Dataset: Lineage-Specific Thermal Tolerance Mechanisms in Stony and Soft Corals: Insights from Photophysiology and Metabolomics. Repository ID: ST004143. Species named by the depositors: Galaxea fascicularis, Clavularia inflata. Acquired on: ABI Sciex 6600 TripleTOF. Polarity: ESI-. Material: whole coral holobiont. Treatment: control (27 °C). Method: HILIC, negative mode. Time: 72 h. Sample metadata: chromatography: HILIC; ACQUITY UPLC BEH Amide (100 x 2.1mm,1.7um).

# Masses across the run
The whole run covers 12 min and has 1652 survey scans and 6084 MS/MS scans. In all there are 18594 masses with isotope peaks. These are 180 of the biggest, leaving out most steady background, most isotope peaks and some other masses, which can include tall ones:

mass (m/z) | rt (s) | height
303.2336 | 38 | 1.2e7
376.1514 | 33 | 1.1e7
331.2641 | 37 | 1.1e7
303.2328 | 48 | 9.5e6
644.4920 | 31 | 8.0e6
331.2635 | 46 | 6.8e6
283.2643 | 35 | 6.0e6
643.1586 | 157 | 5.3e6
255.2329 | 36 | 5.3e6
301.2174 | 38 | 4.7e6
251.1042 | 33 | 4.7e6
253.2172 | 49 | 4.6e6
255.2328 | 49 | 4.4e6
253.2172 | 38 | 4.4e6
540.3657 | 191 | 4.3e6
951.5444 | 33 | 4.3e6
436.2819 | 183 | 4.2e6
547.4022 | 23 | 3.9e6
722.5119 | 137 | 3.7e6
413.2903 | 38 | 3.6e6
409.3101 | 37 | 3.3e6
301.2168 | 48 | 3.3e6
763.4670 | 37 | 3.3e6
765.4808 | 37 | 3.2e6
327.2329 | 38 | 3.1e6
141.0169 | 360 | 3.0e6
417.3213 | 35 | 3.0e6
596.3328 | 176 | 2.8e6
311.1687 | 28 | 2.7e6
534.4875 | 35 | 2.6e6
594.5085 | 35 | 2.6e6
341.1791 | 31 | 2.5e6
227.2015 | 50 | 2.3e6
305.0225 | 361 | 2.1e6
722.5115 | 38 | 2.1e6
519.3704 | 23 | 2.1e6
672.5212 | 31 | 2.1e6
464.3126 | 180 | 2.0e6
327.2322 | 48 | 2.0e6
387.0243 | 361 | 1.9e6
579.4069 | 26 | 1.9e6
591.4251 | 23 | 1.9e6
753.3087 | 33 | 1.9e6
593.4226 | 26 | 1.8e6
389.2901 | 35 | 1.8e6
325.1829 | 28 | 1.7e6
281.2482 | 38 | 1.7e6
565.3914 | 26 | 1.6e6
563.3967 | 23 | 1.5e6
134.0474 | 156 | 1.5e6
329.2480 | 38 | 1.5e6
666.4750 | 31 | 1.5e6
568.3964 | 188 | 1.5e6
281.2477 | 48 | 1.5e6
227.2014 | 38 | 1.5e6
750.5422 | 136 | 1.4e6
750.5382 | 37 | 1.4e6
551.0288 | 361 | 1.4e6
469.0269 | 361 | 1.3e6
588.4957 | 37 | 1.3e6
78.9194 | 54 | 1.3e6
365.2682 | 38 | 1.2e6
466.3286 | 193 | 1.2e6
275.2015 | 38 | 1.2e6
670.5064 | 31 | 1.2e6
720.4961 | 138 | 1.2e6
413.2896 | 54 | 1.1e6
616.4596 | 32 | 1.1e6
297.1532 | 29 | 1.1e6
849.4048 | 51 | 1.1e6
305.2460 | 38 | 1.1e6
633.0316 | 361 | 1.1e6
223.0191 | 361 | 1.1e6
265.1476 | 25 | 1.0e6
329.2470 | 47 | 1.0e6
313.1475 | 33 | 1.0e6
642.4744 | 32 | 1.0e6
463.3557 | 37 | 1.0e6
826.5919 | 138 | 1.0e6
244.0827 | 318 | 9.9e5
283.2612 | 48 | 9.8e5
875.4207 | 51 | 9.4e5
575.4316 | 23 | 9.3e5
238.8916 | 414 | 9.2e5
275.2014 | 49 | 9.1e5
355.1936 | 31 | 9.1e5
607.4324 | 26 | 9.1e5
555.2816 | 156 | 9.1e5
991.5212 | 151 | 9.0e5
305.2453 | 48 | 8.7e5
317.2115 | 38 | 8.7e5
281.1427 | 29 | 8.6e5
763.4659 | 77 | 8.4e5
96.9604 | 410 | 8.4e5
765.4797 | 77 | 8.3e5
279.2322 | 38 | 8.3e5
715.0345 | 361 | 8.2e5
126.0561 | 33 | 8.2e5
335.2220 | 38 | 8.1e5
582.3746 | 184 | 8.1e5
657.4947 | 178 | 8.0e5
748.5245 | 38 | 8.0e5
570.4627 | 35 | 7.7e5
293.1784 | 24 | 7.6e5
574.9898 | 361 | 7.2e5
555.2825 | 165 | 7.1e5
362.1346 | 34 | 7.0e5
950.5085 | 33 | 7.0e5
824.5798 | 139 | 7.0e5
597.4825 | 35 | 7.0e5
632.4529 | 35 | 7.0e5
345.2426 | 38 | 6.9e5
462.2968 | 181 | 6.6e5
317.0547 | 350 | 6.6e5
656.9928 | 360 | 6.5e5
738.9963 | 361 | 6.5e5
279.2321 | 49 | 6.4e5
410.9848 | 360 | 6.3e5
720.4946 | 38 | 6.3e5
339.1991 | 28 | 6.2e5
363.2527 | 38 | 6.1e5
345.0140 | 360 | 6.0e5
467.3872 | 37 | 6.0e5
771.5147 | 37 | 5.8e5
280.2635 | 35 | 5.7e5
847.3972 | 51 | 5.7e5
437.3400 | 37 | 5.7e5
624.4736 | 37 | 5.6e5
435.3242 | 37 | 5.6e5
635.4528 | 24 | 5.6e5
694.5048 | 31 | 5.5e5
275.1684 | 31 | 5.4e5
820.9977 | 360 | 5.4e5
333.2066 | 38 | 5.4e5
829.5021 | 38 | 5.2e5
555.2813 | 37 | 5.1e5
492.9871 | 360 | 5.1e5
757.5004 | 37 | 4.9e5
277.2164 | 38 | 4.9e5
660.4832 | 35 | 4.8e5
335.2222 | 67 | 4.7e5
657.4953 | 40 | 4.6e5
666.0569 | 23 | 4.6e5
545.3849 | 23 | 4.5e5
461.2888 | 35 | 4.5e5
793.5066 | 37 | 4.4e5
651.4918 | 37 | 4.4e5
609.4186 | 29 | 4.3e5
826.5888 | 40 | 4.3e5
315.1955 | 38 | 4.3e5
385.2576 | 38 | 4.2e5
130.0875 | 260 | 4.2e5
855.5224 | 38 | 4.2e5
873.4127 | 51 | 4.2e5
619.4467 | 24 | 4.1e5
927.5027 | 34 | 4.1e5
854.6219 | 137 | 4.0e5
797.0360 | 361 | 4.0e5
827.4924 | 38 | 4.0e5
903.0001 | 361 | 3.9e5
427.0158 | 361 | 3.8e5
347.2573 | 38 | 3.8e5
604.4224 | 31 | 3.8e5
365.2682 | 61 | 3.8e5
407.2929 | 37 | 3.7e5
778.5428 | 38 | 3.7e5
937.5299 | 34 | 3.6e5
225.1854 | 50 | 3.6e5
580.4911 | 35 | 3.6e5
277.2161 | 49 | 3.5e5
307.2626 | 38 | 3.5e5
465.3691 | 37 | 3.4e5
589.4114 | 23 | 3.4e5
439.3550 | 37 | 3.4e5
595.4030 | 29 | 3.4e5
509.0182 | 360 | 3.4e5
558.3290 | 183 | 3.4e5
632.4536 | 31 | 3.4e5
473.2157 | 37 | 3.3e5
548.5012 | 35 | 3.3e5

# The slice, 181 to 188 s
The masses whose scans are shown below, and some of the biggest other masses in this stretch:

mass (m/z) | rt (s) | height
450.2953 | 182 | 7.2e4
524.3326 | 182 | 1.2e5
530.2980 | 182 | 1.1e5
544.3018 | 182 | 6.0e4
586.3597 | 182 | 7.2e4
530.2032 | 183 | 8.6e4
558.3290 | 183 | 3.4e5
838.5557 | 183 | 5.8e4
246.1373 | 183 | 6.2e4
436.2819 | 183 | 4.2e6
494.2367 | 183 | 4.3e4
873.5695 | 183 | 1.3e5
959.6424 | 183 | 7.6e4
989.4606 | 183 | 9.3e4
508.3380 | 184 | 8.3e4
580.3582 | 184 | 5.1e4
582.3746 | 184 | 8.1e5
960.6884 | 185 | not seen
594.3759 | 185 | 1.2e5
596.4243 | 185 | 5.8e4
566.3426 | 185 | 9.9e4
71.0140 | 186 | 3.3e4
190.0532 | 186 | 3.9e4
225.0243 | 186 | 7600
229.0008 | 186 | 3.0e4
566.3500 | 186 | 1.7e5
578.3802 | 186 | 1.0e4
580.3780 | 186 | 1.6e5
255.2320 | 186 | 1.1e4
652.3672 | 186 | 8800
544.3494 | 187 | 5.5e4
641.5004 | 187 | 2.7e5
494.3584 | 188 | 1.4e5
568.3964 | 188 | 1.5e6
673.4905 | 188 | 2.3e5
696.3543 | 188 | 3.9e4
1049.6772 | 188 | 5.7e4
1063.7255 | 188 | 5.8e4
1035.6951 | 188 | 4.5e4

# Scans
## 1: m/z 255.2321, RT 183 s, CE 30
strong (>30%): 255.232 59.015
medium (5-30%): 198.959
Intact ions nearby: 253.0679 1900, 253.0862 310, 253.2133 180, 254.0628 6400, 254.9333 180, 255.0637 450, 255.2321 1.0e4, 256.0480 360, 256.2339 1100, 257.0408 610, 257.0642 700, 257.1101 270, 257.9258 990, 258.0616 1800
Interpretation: Ion formula probably C16H31O2-. May be an in-source fragment.

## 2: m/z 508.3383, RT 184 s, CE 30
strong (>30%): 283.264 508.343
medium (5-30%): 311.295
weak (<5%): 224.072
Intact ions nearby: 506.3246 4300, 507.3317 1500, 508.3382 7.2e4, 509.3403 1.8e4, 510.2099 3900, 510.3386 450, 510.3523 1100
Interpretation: Tentatively the lipid LPE 20:0 (C25H52NO7P, [M-H]-). (p = 0.57).
Assigned peaks:
- m/z 508.343 precursor
- m/z 311.295 C20H39O2- (C5H12NO5P lost)
- m/z 283.264 C18H35O2-

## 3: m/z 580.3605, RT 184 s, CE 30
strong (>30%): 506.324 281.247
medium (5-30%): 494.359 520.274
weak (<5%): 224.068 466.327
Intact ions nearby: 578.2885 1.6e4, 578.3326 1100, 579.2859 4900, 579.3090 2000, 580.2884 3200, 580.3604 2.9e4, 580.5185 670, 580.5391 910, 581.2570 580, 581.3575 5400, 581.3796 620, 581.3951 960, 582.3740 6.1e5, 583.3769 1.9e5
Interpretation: Tentatively the lipid LPC 18:1 (C26H52NO7P, [M+CH3COO]-). (p = 0.54).
Assigned peaks:
- m/z 506.324 C25H49NO7P- (C3H6O2 lost)
- m/z 494.359 C25H53NO6P- (C3H2O3 lost)
- m/z 281.247 C18H33O2-

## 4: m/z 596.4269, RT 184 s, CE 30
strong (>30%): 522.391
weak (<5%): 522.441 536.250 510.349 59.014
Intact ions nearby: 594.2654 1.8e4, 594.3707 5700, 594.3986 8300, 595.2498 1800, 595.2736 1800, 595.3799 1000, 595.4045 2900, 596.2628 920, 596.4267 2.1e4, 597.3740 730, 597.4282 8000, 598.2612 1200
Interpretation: Ion formula probably C30H63NO8P-. (p = 0.61).
Assigned peaks:
- m/z 522.391 C27H57NO6P- (C3H6O2 lost)
Possible structures for C28H60NO6P [M+CH3COO]- (probability):
- CCCCCCCCCCCCCCCCCCOCC(COP(=O)([O-])OCC[N+](C)(C)C)OCC, p=0.23
- CC(C)CCCC(C)CCCC(C)CCCC(C)CCC(OP(=O)([O-])OCC[N+](C)(C)C)C(O)CO, p=0.08
- none of these, p=0.69

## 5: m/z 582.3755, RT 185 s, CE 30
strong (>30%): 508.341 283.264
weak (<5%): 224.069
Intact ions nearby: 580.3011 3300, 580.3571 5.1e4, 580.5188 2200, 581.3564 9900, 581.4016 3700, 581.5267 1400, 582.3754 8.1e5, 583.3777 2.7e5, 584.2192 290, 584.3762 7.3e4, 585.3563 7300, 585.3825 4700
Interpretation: Probably LPC 18:0, C26H54NO7P, as [M+CH3COO]-. (p = 0.80).
Assigned peaks:
- m/z 508.341 C25H51NO7P- (C3H6O2 lost)
- m/z 283.264 C18H35O2-

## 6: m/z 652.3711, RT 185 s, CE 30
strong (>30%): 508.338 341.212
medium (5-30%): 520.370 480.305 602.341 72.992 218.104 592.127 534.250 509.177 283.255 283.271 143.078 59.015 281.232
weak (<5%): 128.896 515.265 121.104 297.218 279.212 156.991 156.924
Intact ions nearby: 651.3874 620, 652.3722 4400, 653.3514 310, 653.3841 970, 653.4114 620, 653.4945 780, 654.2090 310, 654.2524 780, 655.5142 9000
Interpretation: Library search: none. No formula scored well. Low-mass fragments fit 72.992 C2HO3-, 59.015 C2H3O2-.

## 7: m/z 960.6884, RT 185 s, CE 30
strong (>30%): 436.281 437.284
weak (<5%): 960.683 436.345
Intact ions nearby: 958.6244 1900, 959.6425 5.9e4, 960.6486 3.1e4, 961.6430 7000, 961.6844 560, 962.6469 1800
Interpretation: Probably PS 44:1, C50H96NO10P, as [M+CH3COO]-. (p = 0.70).
Assigned peaks:
- m/z 960.683 precursor
- m/z 436.281 C21H43NO6P-

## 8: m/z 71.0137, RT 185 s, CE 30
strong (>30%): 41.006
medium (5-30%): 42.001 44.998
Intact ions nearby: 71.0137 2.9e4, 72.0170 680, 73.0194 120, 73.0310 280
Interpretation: The ion is C3H3O2-. May be an in-source fragment.

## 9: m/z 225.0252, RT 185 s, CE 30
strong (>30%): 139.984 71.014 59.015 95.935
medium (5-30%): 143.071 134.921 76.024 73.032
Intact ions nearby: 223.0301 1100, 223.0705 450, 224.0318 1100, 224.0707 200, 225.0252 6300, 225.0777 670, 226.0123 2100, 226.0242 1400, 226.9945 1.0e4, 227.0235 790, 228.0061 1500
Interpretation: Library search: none. No formula scored well. Low-mass fragments fit 59.015 C2H3O2-.

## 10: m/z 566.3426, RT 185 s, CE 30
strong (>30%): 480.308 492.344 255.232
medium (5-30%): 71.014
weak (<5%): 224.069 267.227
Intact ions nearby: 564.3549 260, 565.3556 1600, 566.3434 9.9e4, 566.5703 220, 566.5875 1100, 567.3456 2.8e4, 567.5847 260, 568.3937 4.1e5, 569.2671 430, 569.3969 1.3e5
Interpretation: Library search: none. Formula candidates: C27H53NO9P-, score 0.75; C29H48N3O8-, score 0.19. Under C27H53NO9P-: assigned product ions: 492.344 C25H51NO6P-, 480.308 C23H47NO7P-, 255.232 C16H31O2-, 71.014 C3H3O2-. Precursor loses C2H2O3 to 492.344.

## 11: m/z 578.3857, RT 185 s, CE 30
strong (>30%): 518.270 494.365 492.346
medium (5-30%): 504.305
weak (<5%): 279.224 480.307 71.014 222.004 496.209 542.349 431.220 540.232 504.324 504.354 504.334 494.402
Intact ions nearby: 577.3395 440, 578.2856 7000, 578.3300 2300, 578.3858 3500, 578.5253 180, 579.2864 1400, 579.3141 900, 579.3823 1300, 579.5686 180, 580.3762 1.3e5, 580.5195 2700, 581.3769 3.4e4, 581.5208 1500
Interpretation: Ion formula probably C29H57NO8P-. This scan alone may not settle the call. (p = 0.71) The spectrum may be mixed.
Assigned peaks:
- m/z 504.305 C25H47NO7P- (C4H10O lost)
- m/z 494.365 C25H53NO6P- (C4H4O2 lost)
- m/z 492.346 C25H51NO6P- (C4H6O2 lost)

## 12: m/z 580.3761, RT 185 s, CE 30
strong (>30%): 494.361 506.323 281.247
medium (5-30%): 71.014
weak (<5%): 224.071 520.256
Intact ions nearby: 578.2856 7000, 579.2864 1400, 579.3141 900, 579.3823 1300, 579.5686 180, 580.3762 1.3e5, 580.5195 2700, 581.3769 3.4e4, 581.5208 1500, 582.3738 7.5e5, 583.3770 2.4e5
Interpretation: Ion formula probably C29H57NO8P-. What was isolated is the M+2 isotope of that ion. (p = 0.62)

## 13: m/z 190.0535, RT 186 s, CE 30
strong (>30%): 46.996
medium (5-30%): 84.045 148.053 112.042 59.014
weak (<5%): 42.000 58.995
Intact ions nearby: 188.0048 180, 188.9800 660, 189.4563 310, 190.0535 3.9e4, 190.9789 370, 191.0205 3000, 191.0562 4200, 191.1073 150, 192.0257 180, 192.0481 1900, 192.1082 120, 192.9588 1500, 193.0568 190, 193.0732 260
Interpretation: Tentatively N-acetyl-dl-methionine, CSCCC(NC(C)=O)C(=O)O (C7H13NO3S, [M-H]-). (p = 0.69). Class: Carboxylic acids and derivatives.
Assigned peaks:
- m/z 84.045 C4H6NO- (C3H6O2S lost)
- m/z 59.014 C2H3O2- (C5H9NOS lost)
- m/z 46.996 CH3S- (C6H9NO3 lost)
Possible structures for C7H13NO3S [M-H]- (probability):
- N-acetyl-dl-methionine, CSCCC(NC(C)=O)C(=O)O, p=0.69
- none of these, p=0.31

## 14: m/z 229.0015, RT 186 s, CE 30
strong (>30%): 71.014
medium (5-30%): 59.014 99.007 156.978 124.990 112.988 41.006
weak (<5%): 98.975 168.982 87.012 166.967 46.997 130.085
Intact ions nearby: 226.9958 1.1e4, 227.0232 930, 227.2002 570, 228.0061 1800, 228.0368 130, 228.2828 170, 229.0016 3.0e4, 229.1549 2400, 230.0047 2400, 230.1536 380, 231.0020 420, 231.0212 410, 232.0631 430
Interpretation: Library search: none. Formula candidates: C5H9O8S-, score 0.63; C7H6N2O5P-, score 0.26. If right, neutral C5H10O8S, [M-H]-. Under C5H9O8S-: assigned ions: 124.990 C2H5O4S-, 112.988 C4HO4-, 71.014 C3H3O2-, 59.014 C2H3O2-.

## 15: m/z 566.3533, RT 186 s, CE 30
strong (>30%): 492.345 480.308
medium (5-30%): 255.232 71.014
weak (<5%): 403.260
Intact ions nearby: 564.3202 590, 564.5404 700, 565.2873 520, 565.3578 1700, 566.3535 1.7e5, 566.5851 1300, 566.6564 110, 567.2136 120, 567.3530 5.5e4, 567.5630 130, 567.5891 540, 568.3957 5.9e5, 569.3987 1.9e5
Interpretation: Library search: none. No formula scored well. Low-mass fragments fit 71.014 C3H3O2-.

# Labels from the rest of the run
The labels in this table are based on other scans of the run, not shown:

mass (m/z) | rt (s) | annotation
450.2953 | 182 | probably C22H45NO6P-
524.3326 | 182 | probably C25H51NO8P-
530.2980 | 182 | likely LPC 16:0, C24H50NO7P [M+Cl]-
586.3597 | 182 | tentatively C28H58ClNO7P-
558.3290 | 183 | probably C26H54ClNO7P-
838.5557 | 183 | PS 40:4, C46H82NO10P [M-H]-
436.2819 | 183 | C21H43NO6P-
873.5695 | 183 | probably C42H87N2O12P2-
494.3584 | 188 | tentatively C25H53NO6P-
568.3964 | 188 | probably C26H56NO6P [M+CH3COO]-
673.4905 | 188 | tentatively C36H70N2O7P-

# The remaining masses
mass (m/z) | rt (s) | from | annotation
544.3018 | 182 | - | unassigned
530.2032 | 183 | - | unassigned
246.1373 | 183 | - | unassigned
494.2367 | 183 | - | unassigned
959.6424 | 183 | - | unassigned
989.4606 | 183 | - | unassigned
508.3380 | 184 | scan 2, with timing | tentatively LPE 20:0, C25H52NO7P [M-H]-, though it may just be an in-source fragment of the molecule that gives 582.3746 (likely LPC 18:0)
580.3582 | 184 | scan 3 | tentatively LPC 18:1, C26H52NO7P [M+CH3COO]-
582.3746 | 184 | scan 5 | likely LPC 18:0, C26H54NO7P [M+CH3COO]-
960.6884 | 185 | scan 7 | likely PS 44:1, C50H96NO10P [M+CH3COO]- (not in the survey scan, so doubtful)
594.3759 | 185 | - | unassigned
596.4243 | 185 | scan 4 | tentatively C30H63NO8P-
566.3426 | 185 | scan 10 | unassigned
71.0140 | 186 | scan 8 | probably C3H3O2-
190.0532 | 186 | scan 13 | tentatively N-acetyl-dl-methionine, C7H13NO3S [M-H]-
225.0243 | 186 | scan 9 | unassigned
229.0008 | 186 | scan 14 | unassigned
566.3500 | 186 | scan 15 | unassigned
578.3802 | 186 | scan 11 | tentatively C29H57NO8P- (the spectrum may be mixed)
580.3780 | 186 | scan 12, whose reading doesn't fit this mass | unassigned
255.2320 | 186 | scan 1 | tentatively C16H31O2-
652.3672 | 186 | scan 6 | unassigned
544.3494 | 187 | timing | probably [M+Cl]- of the molecule that gives 568.3964 (C26H56NO6P)
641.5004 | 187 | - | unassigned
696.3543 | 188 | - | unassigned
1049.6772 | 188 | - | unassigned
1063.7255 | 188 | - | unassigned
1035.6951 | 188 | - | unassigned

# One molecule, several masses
- At 188 s, 2 masses probably come from one molecule, C26H56NO6P: 568.3964 [M+CH3COO]- and 544.3494 [M+Cl]-.